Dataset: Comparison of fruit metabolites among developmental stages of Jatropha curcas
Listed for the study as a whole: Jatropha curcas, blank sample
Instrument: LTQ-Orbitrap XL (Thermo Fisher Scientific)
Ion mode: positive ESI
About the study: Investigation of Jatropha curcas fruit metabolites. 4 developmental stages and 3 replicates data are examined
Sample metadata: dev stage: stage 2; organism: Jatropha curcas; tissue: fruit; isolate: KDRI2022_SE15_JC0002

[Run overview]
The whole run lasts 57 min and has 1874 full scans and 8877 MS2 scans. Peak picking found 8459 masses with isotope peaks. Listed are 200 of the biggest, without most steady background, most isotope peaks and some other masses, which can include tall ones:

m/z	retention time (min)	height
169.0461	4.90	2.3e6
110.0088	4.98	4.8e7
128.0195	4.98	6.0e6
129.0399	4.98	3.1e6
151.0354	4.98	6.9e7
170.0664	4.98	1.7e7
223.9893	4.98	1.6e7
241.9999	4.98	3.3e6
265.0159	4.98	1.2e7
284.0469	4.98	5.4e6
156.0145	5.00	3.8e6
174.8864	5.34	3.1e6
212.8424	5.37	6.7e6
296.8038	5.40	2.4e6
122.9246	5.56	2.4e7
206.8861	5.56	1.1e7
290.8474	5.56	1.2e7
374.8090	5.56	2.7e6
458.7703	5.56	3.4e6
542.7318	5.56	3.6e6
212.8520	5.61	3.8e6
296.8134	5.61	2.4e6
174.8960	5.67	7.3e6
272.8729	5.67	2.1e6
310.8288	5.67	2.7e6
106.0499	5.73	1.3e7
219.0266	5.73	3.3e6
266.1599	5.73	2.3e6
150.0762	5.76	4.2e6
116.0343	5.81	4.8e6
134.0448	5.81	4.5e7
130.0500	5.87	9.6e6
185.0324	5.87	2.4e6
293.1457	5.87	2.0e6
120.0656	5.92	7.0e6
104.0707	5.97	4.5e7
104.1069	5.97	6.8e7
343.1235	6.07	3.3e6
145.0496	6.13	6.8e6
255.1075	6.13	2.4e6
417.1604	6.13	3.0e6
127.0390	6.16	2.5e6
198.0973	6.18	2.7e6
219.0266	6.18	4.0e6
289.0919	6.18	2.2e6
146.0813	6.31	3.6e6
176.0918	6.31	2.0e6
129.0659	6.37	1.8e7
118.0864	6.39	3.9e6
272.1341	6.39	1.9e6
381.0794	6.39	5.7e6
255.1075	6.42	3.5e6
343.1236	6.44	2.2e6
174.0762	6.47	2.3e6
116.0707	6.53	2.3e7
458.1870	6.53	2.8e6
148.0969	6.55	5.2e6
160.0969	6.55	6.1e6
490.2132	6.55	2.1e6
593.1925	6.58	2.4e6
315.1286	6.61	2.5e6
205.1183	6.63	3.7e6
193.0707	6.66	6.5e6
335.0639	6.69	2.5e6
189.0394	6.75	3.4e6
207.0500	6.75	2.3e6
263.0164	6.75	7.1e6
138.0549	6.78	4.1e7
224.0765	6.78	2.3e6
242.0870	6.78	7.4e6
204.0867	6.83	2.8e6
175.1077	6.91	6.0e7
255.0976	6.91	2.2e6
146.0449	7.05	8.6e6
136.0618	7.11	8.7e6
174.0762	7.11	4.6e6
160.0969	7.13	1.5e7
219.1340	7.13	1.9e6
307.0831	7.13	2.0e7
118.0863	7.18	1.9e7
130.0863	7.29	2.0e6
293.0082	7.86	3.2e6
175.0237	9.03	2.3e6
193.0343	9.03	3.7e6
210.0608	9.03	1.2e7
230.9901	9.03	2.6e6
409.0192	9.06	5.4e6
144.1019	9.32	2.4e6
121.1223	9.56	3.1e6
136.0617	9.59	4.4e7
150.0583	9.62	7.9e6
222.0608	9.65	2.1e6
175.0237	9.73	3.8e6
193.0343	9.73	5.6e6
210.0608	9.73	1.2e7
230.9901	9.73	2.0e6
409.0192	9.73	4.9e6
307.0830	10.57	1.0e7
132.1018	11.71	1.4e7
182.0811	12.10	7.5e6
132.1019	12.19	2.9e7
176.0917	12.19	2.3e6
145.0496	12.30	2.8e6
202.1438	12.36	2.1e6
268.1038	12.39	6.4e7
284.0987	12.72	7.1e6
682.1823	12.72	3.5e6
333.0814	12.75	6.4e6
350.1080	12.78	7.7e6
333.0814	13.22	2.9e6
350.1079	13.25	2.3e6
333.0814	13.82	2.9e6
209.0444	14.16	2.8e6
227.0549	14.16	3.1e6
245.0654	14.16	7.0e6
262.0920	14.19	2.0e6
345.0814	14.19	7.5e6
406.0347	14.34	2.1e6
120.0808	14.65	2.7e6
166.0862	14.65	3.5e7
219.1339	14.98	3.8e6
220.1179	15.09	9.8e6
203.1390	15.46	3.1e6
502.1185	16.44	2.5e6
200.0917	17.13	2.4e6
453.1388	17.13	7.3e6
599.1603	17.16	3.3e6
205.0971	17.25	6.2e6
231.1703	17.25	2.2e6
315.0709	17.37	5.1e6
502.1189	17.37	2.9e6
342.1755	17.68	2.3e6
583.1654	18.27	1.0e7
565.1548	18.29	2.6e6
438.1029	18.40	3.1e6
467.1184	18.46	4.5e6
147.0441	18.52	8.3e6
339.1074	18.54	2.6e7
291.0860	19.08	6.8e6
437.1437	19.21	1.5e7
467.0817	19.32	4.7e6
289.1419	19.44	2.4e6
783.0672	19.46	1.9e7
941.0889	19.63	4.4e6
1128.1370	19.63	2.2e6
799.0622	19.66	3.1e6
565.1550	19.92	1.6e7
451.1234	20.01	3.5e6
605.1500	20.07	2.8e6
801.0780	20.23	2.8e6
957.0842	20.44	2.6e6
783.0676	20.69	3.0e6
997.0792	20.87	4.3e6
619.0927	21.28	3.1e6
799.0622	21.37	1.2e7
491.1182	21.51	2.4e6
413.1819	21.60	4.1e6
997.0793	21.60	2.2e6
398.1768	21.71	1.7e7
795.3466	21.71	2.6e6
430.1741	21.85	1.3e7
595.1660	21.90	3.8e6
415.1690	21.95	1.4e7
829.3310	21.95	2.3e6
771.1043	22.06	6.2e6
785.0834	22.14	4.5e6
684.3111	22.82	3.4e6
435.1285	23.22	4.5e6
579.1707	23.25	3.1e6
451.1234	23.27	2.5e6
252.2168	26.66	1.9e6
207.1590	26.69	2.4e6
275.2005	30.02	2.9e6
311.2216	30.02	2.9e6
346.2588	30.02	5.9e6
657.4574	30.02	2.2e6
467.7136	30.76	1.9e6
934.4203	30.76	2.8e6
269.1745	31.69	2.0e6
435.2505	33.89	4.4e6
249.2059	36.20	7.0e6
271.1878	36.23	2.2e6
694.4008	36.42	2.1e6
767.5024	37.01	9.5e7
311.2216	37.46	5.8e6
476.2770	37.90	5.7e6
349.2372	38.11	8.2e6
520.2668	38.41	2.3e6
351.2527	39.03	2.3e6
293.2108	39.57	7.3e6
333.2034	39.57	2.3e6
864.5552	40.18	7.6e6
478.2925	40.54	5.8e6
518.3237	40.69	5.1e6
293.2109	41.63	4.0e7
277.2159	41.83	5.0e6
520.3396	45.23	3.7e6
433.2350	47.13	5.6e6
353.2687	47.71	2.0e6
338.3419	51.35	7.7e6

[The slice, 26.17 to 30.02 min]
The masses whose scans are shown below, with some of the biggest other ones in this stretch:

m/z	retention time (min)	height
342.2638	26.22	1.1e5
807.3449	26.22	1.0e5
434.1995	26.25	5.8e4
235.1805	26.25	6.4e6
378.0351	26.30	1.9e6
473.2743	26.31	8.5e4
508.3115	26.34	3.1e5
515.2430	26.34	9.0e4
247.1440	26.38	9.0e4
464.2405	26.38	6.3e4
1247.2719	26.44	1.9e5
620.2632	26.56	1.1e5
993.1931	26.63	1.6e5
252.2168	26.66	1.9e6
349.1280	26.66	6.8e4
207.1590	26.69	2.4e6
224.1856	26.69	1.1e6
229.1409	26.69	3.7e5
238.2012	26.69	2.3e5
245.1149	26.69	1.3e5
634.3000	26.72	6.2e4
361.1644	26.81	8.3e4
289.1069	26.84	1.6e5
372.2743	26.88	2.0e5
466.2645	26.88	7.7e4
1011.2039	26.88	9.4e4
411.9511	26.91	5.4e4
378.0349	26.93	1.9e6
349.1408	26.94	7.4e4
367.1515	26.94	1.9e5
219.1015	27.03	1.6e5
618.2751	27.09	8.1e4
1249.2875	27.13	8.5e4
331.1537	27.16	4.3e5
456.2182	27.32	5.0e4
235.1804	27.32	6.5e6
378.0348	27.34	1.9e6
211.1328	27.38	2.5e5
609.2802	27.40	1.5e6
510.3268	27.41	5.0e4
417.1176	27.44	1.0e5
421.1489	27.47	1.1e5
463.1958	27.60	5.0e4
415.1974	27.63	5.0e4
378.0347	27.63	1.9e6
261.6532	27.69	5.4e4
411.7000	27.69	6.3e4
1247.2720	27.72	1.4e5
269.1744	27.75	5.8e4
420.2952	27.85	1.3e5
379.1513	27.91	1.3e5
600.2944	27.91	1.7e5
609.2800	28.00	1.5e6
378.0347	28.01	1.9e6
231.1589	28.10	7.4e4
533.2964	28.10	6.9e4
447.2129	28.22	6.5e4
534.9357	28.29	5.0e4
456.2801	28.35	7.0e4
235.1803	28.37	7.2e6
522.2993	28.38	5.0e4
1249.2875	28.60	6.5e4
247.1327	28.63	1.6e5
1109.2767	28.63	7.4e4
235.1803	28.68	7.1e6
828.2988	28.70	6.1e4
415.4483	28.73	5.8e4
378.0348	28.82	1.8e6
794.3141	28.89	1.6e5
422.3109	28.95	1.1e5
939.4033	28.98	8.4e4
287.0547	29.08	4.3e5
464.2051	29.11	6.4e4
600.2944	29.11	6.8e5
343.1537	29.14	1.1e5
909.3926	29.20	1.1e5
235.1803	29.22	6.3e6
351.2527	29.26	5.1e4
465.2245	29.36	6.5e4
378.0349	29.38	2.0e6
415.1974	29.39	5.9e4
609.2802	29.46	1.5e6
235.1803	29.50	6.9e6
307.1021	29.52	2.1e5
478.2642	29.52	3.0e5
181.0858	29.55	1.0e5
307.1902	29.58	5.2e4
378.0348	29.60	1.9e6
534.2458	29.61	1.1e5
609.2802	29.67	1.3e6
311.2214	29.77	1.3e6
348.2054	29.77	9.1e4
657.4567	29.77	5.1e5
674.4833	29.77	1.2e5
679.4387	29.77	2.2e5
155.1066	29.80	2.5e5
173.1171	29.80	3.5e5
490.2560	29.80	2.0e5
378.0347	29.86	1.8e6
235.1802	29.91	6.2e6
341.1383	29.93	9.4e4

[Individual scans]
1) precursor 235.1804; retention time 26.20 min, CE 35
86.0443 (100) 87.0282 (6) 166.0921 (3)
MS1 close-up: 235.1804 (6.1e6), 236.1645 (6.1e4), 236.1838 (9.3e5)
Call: Ion formula probably C14H23N2O+. This scan alone may not settle the call. Some main peaks are unassigned, so the spectrum may be mixed.

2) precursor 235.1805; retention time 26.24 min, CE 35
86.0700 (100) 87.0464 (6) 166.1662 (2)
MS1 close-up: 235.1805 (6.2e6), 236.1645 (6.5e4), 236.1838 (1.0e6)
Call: Ion formula probably C14H23N2O+. This scan alone may not settle the call. Some main peaks are unassigned, so the spectrum may be mixed.

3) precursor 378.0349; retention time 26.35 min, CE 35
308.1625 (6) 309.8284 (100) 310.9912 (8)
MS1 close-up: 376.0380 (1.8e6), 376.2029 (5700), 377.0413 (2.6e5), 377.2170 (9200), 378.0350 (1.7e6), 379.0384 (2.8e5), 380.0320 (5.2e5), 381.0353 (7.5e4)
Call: Reads as inorganic or metal-containing ion. This scan alone may not settle the call.

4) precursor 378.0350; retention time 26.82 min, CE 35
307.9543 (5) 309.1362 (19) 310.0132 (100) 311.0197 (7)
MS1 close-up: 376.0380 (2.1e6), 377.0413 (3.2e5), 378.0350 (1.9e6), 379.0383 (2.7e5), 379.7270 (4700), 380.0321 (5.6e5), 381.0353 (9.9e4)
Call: Reads as inorganic or metal-containing ion. This scan alone may not settle the call.

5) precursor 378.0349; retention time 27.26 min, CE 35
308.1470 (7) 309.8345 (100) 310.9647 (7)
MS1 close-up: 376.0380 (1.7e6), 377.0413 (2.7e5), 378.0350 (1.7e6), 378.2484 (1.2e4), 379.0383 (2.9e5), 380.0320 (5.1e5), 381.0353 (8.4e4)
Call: Reads as inorganic or metal-containing ion. This scan alone may not settle the call.

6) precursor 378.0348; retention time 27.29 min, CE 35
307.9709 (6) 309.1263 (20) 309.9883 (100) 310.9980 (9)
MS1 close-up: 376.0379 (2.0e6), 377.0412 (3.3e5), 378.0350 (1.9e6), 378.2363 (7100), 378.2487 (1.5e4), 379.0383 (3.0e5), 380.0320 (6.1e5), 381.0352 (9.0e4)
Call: Reads as inorganic or metal-containing ion. This scan alone may not settle the call.

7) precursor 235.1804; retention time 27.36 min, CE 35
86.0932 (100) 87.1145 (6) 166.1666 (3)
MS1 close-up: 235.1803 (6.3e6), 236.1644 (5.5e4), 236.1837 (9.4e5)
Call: Ion formula probably C14H23N2O+. Some main peaks are unassigned, so the spectrum may be mixed.

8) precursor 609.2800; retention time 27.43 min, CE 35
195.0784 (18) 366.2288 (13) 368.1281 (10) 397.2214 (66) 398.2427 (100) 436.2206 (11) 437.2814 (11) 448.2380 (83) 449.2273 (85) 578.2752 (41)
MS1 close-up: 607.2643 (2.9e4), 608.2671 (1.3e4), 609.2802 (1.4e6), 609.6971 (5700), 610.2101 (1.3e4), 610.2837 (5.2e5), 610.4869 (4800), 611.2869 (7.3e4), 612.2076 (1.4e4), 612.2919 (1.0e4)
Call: [M+H]+ of C33H40N2O9; best candidate, uncertain: Reserpine, COC(=O)C1C2CC3c4[nH]c5cc(OC)ccc5c4CCN3CC2CC(OC(=O)c2cc(OC)c(OC)c(OC)c2)C1OC. This scan alone may not settle the call.
Assigned peaks:
- 195.0784 = C9H11N2O3+
- 366.2288 = C20H32NO5+
- 449.2273 = C23H33N2O7+
Chance of each structure for C33H40N2O9 [M+H]+:
- Reserpine, COC(=O)C1C2CC3c4[nH]c5cc(OC)ccc5c4CCN3CC2CC(OC(=O)c2cc(OC)c(OC)c(OC)c2)C1OC 58%
- Methoserpidine, COC(=O)C1C2CC3c4[nH]c5ccc(OC)cc5c4CCN3CC2CC(OC(=O)c2cc(OC)c(OC)c(OC)c2)C1OC 4%
- other 38%

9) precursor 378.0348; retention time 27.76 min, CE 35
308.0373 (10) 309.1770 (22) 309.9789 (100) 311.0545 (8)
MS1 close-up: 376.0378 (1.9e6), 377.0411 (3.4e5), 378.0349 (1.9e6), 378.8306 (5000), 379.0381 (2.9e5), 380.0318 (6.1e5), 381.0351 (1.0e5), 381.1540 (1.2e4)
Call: Reads as inorganic or metal-containing ion. This scan alone may not settle the call.

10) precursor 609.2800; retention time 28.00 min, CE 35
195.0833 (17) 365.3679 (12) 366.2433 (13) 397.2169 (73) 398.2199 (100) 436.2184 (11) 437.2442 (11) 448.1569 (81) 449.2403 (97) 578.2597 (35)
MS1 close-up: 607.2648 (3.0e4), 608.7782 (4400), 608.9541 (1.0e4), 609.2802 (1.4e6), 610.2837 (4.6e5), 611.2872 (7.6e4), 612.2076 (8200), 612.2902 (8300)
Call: [M+H]+ of C33H40N2O9; best candidate, uncertain: Reserpine, COC(=O)C1C2CC3c4[nH]c5cc(OC)ccc5c4CCN3CC2CC(OC(=O)c2cc(OC)c(OC)c(OC)c2)C1OC. This scan alone may not settle the call.
Assigned peaks:
- 366.2433 = C24H32NO2+
- 448.1569 = C22H26NO9+
Chance of each structure for C33H40N2O9 [M+H]+:
- Reserpine, COC(=O)C1C2CC3c4[nH]c5cc(OC)ccc5c4CCN3CC2CC(OC(=O)c2cc(OC)c(OC)c(OC)c2)C1OC 52%
- Methoserpidine, COC(=O)C1C2CC3c4[nH]c5ccc(OC)cc5c4CCN3CC2CC(OC(=O)c2cc(OC)c(OC)c(OC)c2)C1OC 6%
- other 42%

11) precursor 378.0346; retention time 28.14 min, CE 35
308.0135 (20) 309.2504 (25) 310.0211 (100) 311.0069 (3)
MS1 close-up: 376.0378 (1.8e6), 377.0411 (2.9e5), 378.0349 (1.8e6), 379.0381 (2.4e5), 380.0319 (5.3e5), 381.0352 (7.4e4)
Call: Reads as inorganic or metal-containing ion. This scan alone may not settle the call.

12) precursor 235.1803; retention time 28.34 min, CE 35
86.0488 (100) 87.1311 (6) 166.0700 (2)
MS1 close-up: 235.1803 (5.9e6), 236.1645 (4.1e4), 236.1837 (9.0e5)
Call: Ion formula probably C14H23N2O+.

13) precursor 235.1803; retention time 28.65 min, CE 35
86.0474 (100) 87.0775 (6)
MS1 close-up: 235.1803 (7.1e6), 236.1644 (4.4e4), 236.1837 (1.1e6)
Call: Ion formula probably C14H23N2O+.

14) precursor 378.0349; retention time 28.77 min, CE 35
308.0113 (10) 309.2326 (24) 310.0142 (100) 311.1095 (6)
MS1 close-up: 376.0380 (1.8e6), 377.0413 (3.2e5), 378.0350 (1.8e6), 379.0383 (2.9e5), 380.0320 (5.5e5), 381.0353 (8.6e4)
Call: Reads as inorganic or metal-containing ion. This scan alone may not settle the call.

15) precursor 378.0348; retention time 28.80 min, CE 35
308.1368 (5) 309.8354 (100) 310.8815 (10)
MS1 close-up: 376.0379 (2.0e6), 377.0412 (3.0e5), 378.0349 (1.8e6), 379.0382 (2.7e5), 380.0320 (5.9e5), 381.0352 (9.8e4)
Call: Reads as inorganic or metal-containing ion. This scan alone may not settle the call.

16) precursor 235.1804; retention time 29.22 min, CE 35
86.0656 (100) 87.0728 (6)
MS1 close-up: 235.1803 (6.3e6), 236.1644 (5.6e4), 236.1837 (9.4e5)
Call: Ion formula probably C14H23N2O+. Some main peaks are unassigned, so the spectrum may be mixed.

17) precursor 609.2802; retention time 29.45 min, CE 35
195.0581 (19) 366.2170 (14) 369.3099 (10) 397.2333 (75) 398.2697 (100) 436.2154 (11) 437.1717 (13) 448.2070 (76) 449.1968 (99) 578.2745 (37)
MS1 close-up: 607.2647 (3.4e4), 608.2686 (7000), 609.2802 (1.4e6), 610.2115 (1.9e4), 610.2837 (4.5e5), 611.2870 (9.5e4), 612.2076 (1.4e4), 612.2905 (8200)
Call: Likely Reserpine, COC(=O)C1C2CC3c4[nH]c5cc(OC)ccc5c4CCN3CC2CC(OC(=O)c2cc(OC)c(OC)c(OC)c2)C1OC or a close isomer (C33H40N2O9, [M+H]+). This scan alone may not settle the call.
Assigned peaks:
- 397.2333 = C20H33N2O6+
- 398.2697 = C25H36NO3+
- 436.2154 = C26H30NO5+
- 437.1717 = C24H25N2O6+
- 449.1968 = C27H29O6+
Chance of each structure for C33H40N2O9 [M+H]+:
- Reserpine, COC(=O)C1C2CC3c4[nH]c5cc(OC)ccc5c4CCN3CC2CC(OC(=O)c2cc(OC)c(OC)c(OC)c2)C1OC 23%
- Methoserpidine, COC(=O)C1C2CC3c4[nH]c5ccc(OC)cc5c4CCN3CC2CC(OC(=O)c2cc(OC)c(OC)c(OC)c2)C1OC 9%
- other 68%

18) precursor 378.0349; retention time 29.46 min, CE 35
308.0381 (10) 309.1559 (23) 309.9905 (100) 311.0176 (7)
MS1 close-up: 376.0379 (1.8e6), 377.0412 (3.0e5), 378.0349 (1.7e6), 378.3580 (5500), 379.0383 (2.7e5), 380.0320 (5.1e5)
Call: Reads as inorganic or metal-containing ion. This scan alone may not settle the call.

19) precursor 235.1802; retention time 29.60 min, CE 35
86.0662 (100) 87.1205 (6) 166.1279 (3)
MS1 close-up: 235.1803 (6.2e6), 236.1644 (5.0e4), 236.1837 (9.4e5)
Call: Ion formula probably C14H23N2O+. This scan alone may not settle the call. Some main peaks are unassigned, so the spectrum may be mixed.

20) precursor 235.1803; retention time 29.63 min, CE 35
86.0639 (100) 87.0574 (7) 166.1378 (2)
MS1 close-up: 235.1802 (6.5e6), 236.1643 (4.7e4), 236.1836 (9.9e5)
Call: Ion formula probably C14H23N2O+. This scan alone may not settle the call. Some main peaks are unassigned, so the spectrum may be mixed.

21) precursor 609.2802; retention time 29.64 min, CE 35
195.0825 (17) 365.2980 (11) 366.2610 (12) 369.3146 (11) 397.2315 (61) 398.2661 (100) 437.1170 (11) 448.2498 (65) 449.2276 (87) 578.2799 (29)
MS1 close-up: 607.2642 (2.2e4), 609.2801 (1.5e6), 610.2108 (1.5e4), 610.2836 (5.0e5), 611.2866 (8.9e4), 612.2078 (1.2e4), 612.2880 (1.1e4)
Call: Ion formula probably C33H41N2O9+. This scan alone may not settle the call.
Assigned peaks:
- 365.2980 = C25H37N2+
- 397.2315 = C20H33N2O6+
- 449.2276 = C23H33N2O7+

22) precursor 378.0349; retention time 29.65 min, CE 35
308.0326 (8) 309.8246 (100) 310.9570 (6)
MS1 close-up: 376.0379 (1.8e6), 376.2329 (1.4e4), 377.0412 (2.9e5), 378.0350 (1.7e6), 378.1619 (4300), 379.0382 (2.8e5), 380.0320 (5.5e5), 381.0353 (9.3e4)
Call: Reads as inorganic or metal-containing ion. This scan alone may not settle the call.

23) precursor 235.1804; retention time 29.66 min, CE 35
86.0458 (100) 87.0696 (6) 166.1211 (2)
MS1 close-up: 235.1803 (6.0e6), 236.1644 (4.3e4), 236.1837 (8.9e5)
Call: Ion formula probably C14H23N2O+. This scan alone may not settle the call. Some main peaks are unassigned, so the spectrum may be mixed.

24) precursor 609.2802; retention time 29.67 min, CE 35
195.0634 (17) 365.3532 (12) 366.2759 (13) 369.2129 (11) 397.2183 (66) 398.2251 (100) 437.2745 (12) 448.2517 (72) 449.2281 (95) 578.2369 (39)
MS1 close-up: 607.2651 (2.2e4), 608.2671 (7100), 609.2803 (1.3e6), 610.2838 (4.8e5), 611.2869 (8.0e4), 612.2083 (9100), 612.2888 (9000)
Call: Ion formula probably C33H41N2O9+.

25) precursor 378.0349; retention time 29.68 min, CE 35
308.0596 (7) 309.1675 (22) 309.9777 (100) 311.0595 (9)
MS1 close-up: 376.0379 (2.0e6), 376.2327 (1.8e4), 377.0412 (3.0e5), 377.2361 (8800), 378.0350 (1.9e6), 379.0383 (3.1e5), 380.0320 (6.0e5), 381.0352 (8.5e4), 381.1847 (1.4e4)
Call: Reads as inorganic or metal-containing ion. This scan alone may not settle the call.

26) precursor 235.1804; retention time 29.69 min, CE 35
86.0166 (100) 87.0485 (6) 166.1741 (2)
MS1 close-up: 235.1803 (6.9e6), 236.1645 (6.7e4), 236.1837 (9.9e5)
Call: Ion formula probably C14H23N2O+. This scan alone may not settle the call.

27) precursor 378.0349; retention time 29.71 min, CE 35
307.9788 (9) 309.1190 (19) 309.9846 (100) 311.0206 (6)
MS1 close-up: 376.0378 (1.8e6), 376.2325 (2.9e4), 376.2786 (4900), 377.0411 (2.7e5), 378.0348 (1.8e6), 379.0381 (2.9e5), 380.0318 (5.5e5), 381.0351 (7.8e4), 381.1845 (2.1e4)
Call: Reads as inorganic or metal-containing ion.

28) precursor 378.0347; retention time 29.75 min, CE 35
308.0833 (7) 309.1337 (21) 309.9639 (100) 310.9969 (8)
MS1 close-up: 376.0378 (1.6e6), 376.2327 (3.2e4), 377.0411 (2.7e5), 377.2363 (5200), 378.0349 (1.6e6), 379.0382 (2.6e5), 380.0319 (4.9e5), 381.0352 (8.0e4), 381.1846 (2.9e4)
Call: Reads as inorganic or metal-containing ion. This scan alone may not settle the call.

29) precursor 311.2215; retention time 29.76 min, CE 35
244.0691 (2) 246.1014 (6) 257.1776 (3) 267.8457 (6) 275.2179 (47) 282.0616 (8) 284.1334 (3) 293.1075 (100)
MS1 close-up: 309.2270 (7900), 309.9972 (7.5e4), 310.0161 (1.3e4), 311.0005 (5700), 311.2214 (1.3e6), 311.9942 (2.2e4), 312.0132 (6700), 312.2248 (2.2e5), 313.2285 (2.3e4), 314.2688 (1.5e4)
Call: Ion formula probably C18H31O4+. Another ion of the same compound would help confirm this. Some main peaks are unassigned, so the spectrum may be mixed.

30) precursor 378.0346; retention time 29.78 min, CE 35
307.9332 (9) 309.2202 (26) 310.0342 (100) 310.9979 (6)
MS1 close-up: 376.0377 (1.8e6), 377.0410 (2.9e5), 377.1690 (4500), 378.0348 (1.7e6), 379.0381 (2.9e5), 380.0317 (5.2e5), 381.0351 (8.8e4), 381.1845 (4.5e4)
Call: Reads as inorganic or metal-containing ion. This scan alone may not settle the call.

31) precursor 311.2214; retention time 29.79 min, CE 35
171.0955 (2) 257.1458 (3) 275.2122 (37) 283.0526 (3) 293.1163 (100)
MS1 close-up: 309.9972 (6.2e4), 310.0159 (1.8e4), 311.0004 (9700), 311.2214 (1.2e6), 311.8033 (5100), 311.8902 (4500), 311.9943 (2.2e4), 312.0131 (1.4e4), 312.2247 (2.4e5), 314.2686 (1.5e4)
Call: Ion formula probably C18H31O4+. Another ion of the same compound would help confirm this. Some main peaks are unassigned, so the spectrum may be mixed.

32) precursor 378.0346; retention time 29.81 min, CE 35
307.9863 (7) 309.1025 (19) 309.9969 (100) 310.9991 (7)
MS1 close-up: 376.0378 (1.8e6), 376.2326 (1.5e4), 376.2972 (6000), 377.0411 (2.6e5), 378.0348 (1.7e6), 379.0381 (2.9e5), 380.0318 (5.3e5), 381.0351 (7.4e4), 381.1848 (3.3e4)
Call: Reads as inorganic or metal-containing ion. This scan alone may not settle the call.

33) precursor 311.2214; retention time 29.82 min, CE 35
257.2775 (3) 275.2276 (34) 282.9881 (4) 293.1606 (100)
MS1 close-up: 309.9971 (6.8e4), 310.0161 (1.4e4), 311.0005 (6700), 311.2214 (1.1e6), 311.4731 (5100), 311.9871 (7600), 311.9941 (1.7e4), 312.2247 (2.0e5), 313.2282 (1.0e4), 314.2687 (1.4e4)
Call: Ion formula probably C18H31O4+. Another ion of the same compound would help confirm this. Some main peaks are unassigned, so the spectrum may be mixed.

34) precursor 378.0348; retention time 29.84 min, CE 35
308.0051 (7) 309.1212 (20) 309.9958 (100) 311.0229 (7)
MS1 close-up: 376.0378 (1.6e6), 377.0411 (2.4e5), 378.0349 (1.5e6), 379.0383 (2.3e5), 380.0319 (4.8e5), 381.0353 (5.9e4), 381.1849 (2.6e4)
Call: Reads as inorganic or metal-containing ion. This scan alone may not settle the call.

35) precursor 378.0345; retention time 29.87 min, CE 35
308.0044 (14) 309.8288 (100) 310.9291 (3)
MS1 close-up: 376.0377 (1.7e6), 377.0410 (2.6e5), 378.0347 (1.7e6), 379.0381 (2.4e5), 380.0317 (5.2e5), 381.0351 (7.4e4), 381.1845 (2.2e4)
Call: Reads as inorganic or metal-containing ion. This scan alone may not settle the call.

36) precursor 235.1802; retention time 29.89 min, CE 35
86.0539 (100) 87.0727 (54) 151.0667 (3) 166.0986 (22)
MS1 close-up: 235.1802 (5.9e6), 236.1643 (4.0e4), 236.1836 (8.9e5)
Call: Ion formula probably C14H23N2O+. Some main peaks are unassigned, so the spectrum may be mixed.

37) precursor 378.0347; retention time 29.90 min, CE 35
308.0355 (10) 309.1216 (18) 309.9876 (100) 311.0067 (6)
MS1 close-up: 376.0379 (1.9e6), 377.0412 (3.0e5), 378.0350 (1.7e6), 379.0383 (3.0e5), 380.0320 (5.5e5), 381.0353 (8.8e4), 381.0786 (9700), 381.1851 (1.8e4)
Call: Reads as inorganic or metal-containing ion. This scan alone may not settle the call.

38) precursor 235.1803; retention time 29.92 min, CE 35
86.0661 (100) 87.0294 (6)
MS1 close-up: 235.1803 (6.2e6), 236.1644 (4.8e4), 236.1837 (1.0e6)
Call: Ion formula probably C14H23N2O+. This scan alone may not settle the call. Some main peaks are unassigned, so the spectrum may be mixed.

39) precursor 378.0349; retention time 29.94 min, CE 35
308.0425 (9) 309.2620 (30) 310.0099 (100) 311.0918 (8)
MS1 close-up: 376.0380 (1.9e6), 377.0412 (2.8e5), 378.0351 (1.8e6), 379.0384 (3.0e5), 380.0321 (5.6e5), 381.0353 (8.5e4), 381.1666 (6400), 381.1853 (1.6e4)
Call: Reads as inorganic or metal-containing ion. This scan alone may not settle the call.

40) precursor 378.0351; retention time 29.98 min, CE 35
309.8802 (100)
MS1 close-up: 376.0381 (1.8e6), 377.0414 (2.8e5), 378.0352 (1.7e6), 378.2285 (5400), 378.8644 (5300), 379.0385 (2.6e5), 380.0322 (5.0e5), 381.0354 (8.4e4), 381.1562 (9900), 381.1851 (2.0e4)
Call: Reads as inorganic or metal-containing ion. This scan alone may not settle the call.

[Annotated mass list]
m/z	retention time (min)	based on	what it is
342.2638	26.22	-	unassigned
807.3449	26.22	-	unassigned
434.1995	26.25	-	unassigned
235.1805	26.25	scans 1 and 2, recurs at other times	tentatively C14H23N2O+ (the spectrum may be mixed) (perhaps background, or a peak's tail)
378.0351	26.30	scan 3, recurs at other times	probably an inorganic or metal-containing ion (perhaps background, or a peak's tail)
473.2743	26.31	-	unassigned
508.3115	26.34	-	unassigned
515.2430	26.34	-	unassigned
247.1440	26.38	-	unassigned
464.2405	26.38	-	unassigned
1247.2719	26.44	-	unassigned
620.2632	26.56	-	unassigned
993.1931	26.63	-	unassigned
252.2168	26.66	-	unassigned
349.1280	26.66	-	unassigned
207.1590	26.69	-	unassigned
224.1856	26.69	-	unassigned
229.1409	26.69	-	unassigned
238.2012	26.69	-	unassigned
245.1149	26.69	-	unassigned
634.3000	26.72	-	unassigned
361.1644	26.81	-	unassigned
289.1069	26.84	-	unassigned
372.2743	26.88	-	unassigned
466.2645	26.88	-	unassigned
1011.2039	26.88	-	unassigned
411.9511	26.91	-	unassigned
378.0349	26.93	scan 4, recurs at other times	probably an inorganic or metal-containing ion (perhaps background, or a peak's tail)
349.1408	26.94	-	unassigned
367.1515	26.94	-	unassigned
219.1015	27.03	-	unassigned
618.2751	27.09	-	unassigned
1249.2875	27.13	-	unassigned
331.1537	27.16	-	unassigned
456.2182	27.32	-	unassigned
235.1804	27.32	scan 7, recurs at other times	tentatively C14H23N2O+ (the spectrum may be mixed) (perhaps background, or a peak's tail)
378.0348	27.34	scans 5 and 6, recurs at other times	probably an inorganic or metal-containing ion (perhaps background, or a peak's tail)
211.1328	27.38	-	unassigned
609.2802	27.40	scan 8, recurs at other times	tentatively Reserpine, C33H40N2O9 [M+H]+, often an added standard (perhaps background, or a peak's tail)
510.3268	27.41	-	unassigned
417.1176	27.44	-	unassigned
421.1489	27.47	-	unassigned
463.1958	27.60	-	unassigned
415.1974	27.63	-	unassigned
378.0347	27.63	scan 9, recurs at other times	probably an inorganic or metal-containing ion (perhaps background, or a peak's tail)
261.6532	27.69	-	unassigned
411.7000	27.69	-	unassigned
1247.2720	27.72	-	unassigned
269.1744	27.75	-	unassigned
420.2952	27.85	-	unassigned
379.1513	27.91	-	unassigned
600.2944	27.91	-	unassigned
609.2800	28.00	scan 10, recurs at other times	tentatively Reserpine, C33H40N2O9 [M+H]+, often an added standard (perhaps background, or a peak's tail)
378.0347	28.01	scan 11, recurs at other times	probably an inorganic or metal-containing ion (perhaps background, or a peak's tail)
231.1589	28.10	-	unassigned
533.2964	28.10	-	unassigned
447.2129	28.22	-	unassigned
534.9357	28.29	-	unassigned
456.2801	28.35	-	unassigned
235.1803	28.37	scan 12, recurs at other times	tentatively C14H23N2O+ (perhaps background, or a peak's tail)
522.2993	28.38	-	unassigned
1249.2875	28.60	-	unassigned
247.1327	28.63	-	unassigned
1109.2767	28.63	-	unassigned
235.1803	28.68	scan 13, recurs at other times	tentatively C14H23N2O+ (perhaps background, or a peak's tail)
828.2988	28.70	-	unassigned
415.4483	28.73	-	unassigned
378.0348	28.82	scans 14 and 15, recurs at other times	probably an inorganic or metal-containing ion (perhaps background, or a peak's tail)
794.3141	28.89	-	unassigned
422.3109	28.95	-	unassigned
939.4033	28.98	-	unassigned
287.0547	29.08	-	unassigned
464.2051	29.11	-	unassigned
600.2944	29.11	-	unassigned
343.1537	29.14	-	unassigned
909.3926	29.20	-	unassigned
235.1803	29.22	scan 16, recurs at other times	tentatively C14H23N2O+ (the spectrum may be mixed) (perhaps background, or a peak's tail)
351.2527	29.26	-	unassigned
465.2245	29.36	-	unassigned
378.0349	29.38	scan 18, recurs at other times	probably an inorganic or metal-containing ion (perhaps background, or a peak's tail)
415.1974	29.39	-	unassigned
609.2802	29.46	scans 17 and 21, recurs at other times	likely Reserpine or an isomer, C33H40N2O9 [M+H]+, often an added standard (perhaps background, or a peak's tail)
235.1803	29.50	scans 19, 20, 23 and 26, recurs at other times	tentatively C14H23N2O+ (the spectrum may be mixed) (perhaps background, or a peak's tail)
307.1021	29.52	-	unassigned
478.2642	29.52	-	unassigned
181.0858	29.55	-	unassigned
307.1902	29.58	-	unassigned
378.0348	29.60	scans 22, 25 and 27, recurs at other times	probably an inorganic or metal-containing ion (perhaps background, or a peak's tail)
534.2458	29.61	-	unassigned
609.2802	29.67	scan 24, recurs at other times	tentatively C33H41N2O9+ (perhaps background, or a peak's tail)
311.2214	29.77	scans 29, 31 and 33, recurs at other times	tentatively C18H31O4+ (the spectrum may be mixed) (perhaps background, or a peak's tail)
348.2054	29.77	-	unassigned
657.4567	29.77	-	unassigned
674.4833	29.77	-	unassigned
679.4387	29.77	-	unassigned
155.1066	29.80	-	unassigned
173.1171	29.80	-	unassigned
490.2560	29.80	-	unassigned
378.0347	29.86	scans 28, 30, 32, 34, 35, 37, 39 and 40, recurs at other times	probably an inorganic or metal-containing ion (perhaps background, or a peak's tail)
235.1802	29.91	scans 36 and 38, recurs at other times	tentatively C14H23N2O+ (the spectrum may be mixed) (perhaps background, or a peak's tail)
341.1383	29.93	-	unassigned